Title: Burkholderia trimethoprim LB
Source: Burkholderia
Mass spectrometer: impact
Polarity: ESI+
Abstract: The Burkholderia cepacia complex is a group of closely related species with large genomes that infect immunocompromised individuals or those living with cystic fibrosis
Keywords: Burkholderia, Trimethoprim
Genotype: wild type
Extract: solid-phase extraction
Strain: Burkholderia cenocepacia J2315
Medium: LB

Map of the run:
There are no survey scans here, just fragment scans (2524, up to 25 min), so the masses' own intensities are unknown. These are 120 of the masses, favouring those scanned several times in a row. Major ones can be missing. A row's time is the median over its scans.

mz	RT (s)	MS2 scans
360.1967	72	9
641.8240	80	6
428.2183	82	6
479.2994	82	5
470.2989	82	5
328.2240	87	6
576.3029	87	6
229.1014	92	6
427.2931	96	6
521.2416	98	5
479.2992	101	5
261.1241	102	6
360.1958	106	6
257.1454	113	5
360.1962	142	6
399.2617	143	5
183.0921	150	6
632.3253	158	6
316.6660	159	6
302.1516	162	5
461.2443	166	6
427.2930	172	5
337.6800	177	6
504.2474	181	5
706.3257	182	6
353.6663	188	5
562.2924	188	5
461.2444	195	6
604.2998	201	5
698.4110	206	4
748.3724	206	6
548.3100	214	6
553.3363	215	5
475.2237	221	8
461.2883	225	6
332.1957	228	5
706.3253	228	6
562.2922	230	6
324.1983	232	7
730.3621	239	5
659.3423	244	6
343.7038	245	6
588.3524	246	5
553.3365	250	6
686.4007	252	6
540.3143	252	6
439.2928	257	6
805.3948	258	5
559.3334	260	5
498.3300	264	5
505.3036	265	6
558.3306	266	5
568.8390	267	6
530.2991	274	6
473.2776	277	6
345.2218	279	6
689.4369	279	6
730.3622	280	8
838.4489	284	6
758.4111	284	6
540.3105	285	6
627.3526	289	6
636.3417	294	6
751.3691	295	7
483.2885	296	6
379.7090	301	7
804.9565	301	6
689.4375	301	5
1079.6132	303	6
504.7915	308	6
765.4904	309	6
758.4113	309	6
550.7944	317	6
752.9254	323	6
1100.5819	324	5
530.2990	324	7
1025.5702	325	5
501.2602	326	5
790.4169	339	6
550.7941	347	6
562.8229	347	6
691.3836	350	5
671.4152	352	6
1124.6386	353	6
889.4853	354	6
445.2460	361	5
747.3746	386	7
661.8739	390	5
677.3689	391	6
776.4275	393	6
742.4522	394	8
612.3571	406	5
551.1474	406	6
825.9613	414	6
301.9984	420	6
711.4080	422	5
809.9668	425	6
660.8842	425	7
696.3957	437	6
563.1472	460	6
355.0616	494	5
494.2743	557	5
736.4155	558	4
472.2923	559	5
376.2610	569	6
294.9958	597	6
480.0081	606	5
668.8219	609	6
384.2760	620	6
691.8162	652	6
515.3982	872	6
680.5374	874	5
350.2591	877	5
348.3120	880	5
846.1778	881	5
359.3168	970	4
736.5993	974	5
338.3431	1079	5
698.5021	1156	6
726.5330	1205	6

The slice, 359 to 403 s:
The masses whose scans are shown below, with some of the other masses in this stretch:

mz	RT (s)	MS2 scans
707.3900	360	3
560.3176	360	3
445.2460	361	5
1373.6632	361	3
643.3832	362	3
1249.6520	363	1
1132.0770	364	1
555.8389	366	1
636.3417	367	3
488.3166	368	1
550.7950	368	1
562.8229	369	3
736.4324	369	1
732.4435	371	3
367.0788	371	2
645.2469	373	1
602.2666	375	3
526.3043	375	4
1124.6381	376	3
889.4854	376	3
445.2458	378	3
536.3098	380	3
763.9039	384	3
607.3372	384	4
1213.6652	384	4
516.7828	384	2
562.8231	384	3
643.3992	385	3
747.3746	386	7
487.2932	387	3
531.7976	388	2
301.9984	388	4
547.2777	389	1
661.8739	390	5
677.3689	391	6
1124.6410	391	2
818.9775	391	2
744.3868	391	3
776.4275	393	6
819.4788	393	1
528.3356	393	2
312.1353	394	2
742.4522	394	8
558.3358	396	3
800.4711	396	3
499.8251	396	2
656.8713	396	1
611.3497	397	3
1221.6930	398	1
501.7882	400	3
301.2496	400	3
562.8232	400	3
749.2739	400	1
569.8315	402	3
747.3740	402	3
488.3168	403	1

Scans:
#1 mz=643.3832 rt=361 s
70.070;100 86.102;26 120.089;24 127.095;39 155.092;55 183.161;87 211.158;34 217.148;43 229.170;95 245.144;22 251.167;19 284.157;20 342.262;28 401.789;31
The ion is C33H51N6O7+. A better scan would help confirm this.

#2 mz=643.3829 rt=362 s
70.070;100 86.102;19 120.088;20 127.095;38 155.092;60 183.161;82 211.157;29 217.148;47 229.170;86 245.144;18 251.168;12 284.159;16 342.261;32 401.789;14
Likely formula C33H50N6O7 ([M+H]+, ion C33H51N6O7+). Likely class: Polypeptides. A better scan would help confirm this.

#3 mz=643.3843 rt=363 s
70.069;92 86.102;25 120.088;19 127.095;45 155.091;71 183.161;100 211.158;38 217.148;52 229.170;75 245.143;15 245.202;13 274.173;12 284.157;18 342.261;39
Likely formula C33H50N6O7 ([M+H]+, ion C33H51N6O7+). Likely class: Polypeptides. A better scan would help confirm this.

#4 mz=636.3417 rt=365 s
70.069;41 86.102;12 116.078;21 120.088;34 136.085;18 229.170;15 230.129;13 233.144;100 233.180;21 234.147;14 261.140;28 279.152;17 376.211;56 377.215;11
The ion is C34H46N5O7+. A better scan would help confirm this.

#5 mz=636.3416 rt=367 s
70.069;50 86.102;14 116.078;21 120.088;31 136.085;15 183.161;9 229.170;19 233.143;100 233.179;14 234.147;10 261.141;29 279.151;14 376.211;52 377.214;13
The ion is C34H46N5O7+. A better scan would help confirm this.

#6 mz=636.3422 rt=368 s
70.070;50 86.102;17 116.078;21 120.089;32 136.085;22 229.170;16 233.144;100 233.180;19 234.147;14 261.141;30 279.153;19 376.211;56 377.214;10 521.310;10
Ion formula probably C34H46N5O7+. A better scan would help confirm this.

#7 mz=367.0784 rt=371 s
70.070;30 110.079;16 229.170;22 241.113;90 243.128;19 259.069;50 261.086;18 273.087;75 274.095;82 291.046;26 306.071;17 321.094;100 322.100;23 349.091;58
Ion formula probably C16H19N2O4S2+. A better scan would help confirm this.

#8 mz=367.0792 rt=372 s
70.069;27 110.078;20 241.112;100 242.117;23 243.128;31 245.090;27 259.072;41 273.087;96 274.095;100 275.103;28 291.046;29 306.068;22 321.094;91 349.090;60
The ion is C16H19N2O4S2+. A better scan would help confirm this.

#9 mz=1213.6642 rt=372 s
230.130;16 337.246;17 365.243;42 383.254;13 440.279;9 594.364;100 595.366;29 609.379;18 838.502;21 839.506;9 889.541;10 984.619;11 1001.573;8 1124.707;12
Ion formula probably C61H89N12O14+. A better scan would help confirm this.

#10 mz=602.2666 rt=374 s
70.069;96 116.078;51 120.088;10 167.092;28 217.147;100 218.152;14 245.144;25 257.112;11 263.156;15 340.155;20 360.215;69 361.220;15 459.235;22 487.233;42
Likely formula C29H39N5O7S ([M+H]+, ion C29H40N5O7S+). Likely class: Polypeptides. A better scan would help confirm this.
Candidates for C29H39N5O7S [M+H]+, with the chance of each:
- CSCCC(NC(=O)C1CCC(=O)N1)C(=O)N1CCCC1C(=O)NC(Cc1ccccc1)C(=O)N1CCCC1C(=O)O (in silico), p=16%
- not listed, p=84%

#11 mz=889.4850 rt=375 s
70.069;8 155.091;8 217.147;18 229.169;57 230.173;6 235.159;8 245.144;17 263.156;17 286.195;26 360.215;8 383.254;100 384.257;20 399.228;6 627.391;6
Tentatively CCC(C)C(NC(=O)C1CCCN1C(=O)CNC(=O)C1CCCN1C(=O)C(Cc1ccccc1)NC(=O)C1CCCN1C(=O)C(Cc1ccc(O)cc1)NC(=O)C(N)C(C)C)C(=O)O or a related isomer (C46H64N8O10, [M+H]+). Likely class: Carboxylic acids and derivatives. A better scan would help confirm this.
Candidates for C46H64N8O10 [M+H]+, with the chance of each:
- CCC(C)C(NC(=O)C1CCCN1C(=O)CNC(=O)C1CCCN1C(=O)C(Cc1ccccc1)NC(=O)C1CCCN1C(=O)C(Cc1ccc(O)cc1)NC(=O)C(N)C(C)C)C(=O)O, p=34%
- not listed, p=66%

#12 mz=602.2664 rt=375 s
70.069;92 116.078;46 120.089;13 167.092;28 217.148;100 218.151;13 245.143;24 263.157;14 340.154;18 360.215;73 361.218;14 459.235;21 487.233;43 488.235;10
Likely formula C29H39N5O7S ([M+H]+, ion C29H40N5O7S+). Likely class: Polypeptides. A better scan would help confirm this.
Candidates for C29H39N5O7S [M+H]+, with the chance of each:
- CSCCC(NC(=O)C1CCC(=O)N1)C(=O)N1CCCC1C(=O)NC(Cc1ccccc1)C(=O)N1CCCC1C(=O)O (in silico), p=16%
- not listed, p=84%

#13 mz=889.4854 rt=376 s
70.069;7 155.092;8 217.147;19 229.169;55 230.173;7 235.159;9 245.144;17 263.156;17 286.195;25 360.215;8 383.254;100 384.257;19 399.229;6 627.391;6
Likely formula C46H64N8O10 ([M+H]+, ion C46H65N8O10+). Likely class: Carboxylic acids and derivatives. A better scan would help confirm this.
Candidates for C46H64N8O10 [M+H]+, with the chance of each:
- CCC(C)C(NC(=O)C1CCCN1C(=O)CNC(=O)C1CCCN1C(=O)C(Cc1ccccc1)NC(=O)C1CCCN1C(=O)C(Cc1ccc(O)cc1)NC(=O)C(N)C(C)C)C(=O)O, p=31%
- not listed, p=69%

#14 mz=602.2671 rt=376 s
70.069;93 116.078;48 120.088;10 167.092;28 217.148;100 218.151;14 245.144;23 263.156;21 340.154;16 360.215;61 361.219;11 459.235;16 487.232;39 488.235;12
Likely formula C29H39N5O7S ([M+H]+, ion C29H40N5O7S+). Likely class: Polypeptides. A better scan would help confirm this.
Candidates for C29H39N5O7S [M+H]+, with the chance of each:
- CSCCC(NC(=O)C1CCC(=O)N1)C(=O)N1CCCC1C(=O)NC(Cc1ccccc1)C(=O)N1CCCC1C(=O)O (in silico), p=14%
- not listed, p=86%

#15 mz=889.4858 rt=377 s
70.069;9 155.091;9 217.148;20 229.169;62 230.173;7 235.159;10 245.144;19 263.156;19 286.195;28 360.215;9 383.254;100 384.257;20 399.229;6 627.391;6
Likely formula C46H64N8O10 ([M+H]+, ion C46H65N8O10+). A better scan would help confirm this.
Candidates for C46H64N8O10 [M+H]+, with the chance of each:
- CCC(C)C(NC(=O)C1CCCN1C(=O)CNC(=O)C1CCCN1C(=O)C(Cc1ccccc1)NC(=O)C1CCCN1C(=O)C(Cc1ccc(O)cc1)NC(=O)C(N)C(C)C)C(=O)O, p=28%
- not listed, p=72%

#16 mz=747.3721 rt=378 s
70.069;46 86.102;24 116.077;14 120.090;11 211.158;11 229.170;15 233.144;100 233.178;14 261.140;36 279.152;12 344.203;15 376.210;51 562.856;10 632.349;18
The ion is C39H51N6O9+. A better scan would help confirm this.

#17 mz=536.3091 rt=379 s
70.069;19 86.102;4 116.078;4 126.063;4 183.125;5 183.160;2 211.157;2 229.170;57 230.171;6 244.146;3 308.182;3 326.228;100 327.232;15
The ion is C26H42N5O7+. A better scan would help confirm this.

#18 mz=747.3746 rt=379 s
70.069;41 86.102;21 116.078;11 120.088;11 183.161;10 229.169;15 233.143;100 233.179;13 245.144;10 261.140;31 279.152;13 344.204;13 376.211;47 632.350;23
The ion is C39H51N6O9+. A better scan would help confirm this.

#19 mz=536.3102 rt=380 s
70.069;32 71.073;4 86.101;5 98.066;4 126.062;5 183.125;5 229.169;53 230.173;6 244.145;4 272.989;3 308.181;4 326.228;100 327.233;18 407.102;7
The ion is C26H42N5O7+. A better scan would help confirm this.

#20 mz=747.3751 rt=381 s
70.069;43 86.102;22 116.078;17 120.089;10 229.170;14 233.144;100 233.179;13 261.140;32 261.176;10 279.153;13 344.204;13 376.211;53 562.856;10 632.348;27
The ion is C39H51N6O9+. A better scan would help confirm this.

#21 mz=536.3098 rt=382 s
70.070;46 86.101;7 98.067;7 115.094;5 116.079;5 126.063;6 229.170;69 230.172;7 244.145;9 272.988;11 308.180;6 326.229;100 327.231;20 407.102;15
Likely formula C26H41N5O7 ([M+H]+, ion C26H42N5O7+). Likely class: Polypeptides. A better scan would help confirm this.
Candidates for C26H41N5O7 [M+H]+, with the chance of each:
- CC(C)CC(NC(=O)C1CCCN1C(=O)C1CCCN1C(=O)C(NC(=O)C1CCC(=O)N1)C(C)C)C(=O)O (in silico), p=7%
- CCC(C)C(NC(=O)C1CCCN1C(=O)C1CCCN1C(=O)C(NC(=O)C1CCC(=O)N1)C(C)C)C(=O)O (in silico), p=4%
- not listed, p=89%

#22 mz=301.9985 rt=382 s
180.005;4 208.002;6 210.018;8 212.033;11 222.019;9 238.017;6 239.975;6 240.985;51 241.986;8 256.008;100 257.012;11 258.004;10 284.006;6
The ion is C11H12NO3S3+. A better scan would help confirm this.

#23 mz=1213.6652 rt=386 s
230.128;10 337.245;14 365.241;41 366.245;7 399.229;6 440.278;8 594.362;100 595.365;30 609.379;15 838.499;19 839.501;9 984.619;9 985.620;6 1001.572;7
Ion formula probably C61H89N12O14+. A better scan would help confirm this.

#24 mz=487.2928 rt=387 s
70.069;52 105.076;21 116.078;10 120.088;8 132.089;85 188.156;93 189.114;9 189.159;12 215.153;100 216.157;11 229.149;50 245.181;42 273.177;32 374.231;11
Likely formula C26H38N4O5 ([M+H]+, ion C26H39N4O5+). A better scan would help confirm this.

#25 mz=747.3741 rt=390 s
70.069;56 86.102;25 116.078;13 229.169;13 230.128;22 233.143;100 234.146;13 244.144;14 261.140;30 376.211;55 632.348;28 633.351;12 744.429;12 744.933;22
The ion is C39H51N6O9+. A better scan would help confirm this.

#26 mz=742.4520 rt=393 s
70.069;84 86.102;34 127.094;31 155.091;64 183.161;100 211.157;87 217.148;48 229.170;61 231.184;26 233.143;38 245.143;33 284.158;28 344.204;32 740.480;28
Likely formula C38H59N7O8 ([M+H]+, ion C38H60N7O8+). A better scan would help confirm this.
Candidates for C38H59N7O8 [M+H]+, with the chance of each:
- CCC(C)C(NC(=O)C(NC(=O)C1CCCN1C(=O)C(Cc1ccccc1)NC(=O)C1CCCN1C(=O)CN)C(C)CC)C(=O)NC(C(=O)O)C(C)C, p=19%
- CCC(C)C(NC(=O)C1CCCN1C(=O)C(Cc1ccccc1)NC(=O)C1CCCN1C(=O)CN)C(=O)NC(CC(C)C)C(=O)NC(C(=O)O)C(C)C, p=7%
- not listed, p=74%

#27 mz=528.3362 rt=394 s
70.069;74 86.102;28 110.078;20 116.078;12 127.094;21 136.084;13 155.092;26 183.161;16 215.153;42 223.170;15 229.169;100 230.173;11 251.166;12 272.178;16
No confident match or formula.

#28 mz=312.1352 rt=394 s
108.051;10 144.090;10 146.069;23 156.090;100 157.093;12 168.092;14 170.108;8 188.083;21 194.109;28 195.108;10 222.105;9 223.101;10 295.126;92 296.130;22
The ion is C17H18N3O3+. A better scan would help confirm this.

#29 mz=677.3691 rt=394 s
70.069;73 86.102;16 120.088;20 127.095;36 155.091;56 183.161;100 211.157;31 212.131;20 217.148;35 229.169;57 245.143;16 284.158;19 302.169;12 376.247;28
Ion formula probably C36H49N6O7+. A better scan would help confirm this.

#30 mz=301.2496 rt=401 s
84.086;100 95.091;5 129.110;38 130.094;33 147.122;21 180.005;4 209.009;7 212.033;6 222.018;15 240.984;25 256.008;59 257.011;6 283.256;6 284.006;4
The ion is C16H33N2O3+. A better scan would help confirm this. Some main peaks are unassigned, so the spectrum may be mixed.

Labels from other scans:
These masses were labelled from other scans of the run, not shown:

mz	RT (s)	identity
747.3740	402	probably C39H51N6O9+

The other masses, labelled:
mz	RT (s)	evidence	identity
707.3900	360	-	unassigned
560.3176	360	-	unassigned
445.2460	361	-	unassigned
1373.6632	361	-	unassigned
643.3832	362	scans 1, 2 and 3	probably C33H50N6O7 [M+H]+
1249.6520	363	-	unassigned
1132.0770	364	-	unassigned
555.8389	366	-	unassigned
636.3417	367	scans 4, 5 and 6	probably C34H46N5O7+
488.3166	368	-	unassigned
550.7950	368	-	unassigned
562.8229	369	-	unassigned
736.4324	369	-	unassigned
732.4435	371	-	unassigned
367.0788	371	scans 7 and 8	tentatively C16H19N2O4S2+
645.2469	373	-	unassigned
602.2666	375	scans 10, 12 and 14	probably C29H39N5O7S [M+H]+
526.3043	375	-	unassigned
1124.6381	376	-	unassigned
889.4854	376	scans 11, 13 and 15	tentatively CCC(C)C(NC(=O)C1CCCN1C(=O)CNC(=O)C1CCCN1C(=O)C(Cc1ccccc1)NC(=O)C1CCCN1C(=O)C(Cc1ccc(O)cc1)NC(=O)C(N)C(C)C)C(=O)O or an isomer, C46H64N8O10 [M+H]+
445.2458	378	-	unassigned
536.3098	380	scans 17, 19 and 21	probably C26H41N5O7 [M+H]+
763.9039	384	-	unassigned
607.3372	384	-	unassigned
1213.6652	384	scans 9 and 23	tentatively C61H89N12O14+
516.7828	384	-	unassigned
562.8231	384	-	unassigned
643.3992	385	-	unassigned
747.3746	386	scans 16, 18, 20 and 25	probably C39H51N6O9+
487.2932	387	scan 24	probably C26H38N4O5 [M+H]+
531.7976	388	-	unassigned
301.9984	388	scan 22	probably C11H12NO3S3+
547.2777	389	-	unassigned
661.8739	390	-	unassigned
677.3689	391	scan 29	tentatively C36H49N6O7+
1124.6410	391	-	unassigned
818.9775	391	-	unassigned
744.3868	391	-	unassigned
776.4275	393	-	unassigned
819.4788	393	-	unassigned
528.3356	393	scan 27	unassigned
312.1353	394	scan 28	probably C17H18N3O3+
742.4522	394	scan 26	probably C38H59N7O8 [M+H]+
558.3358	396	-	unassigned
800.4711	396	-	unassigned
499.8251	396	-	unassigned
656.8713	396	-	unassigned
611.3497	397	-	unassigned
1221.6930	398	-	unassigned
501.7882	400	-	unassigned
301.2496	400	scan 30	probably C16H33N2O3+ (the spectrum may be mixed)
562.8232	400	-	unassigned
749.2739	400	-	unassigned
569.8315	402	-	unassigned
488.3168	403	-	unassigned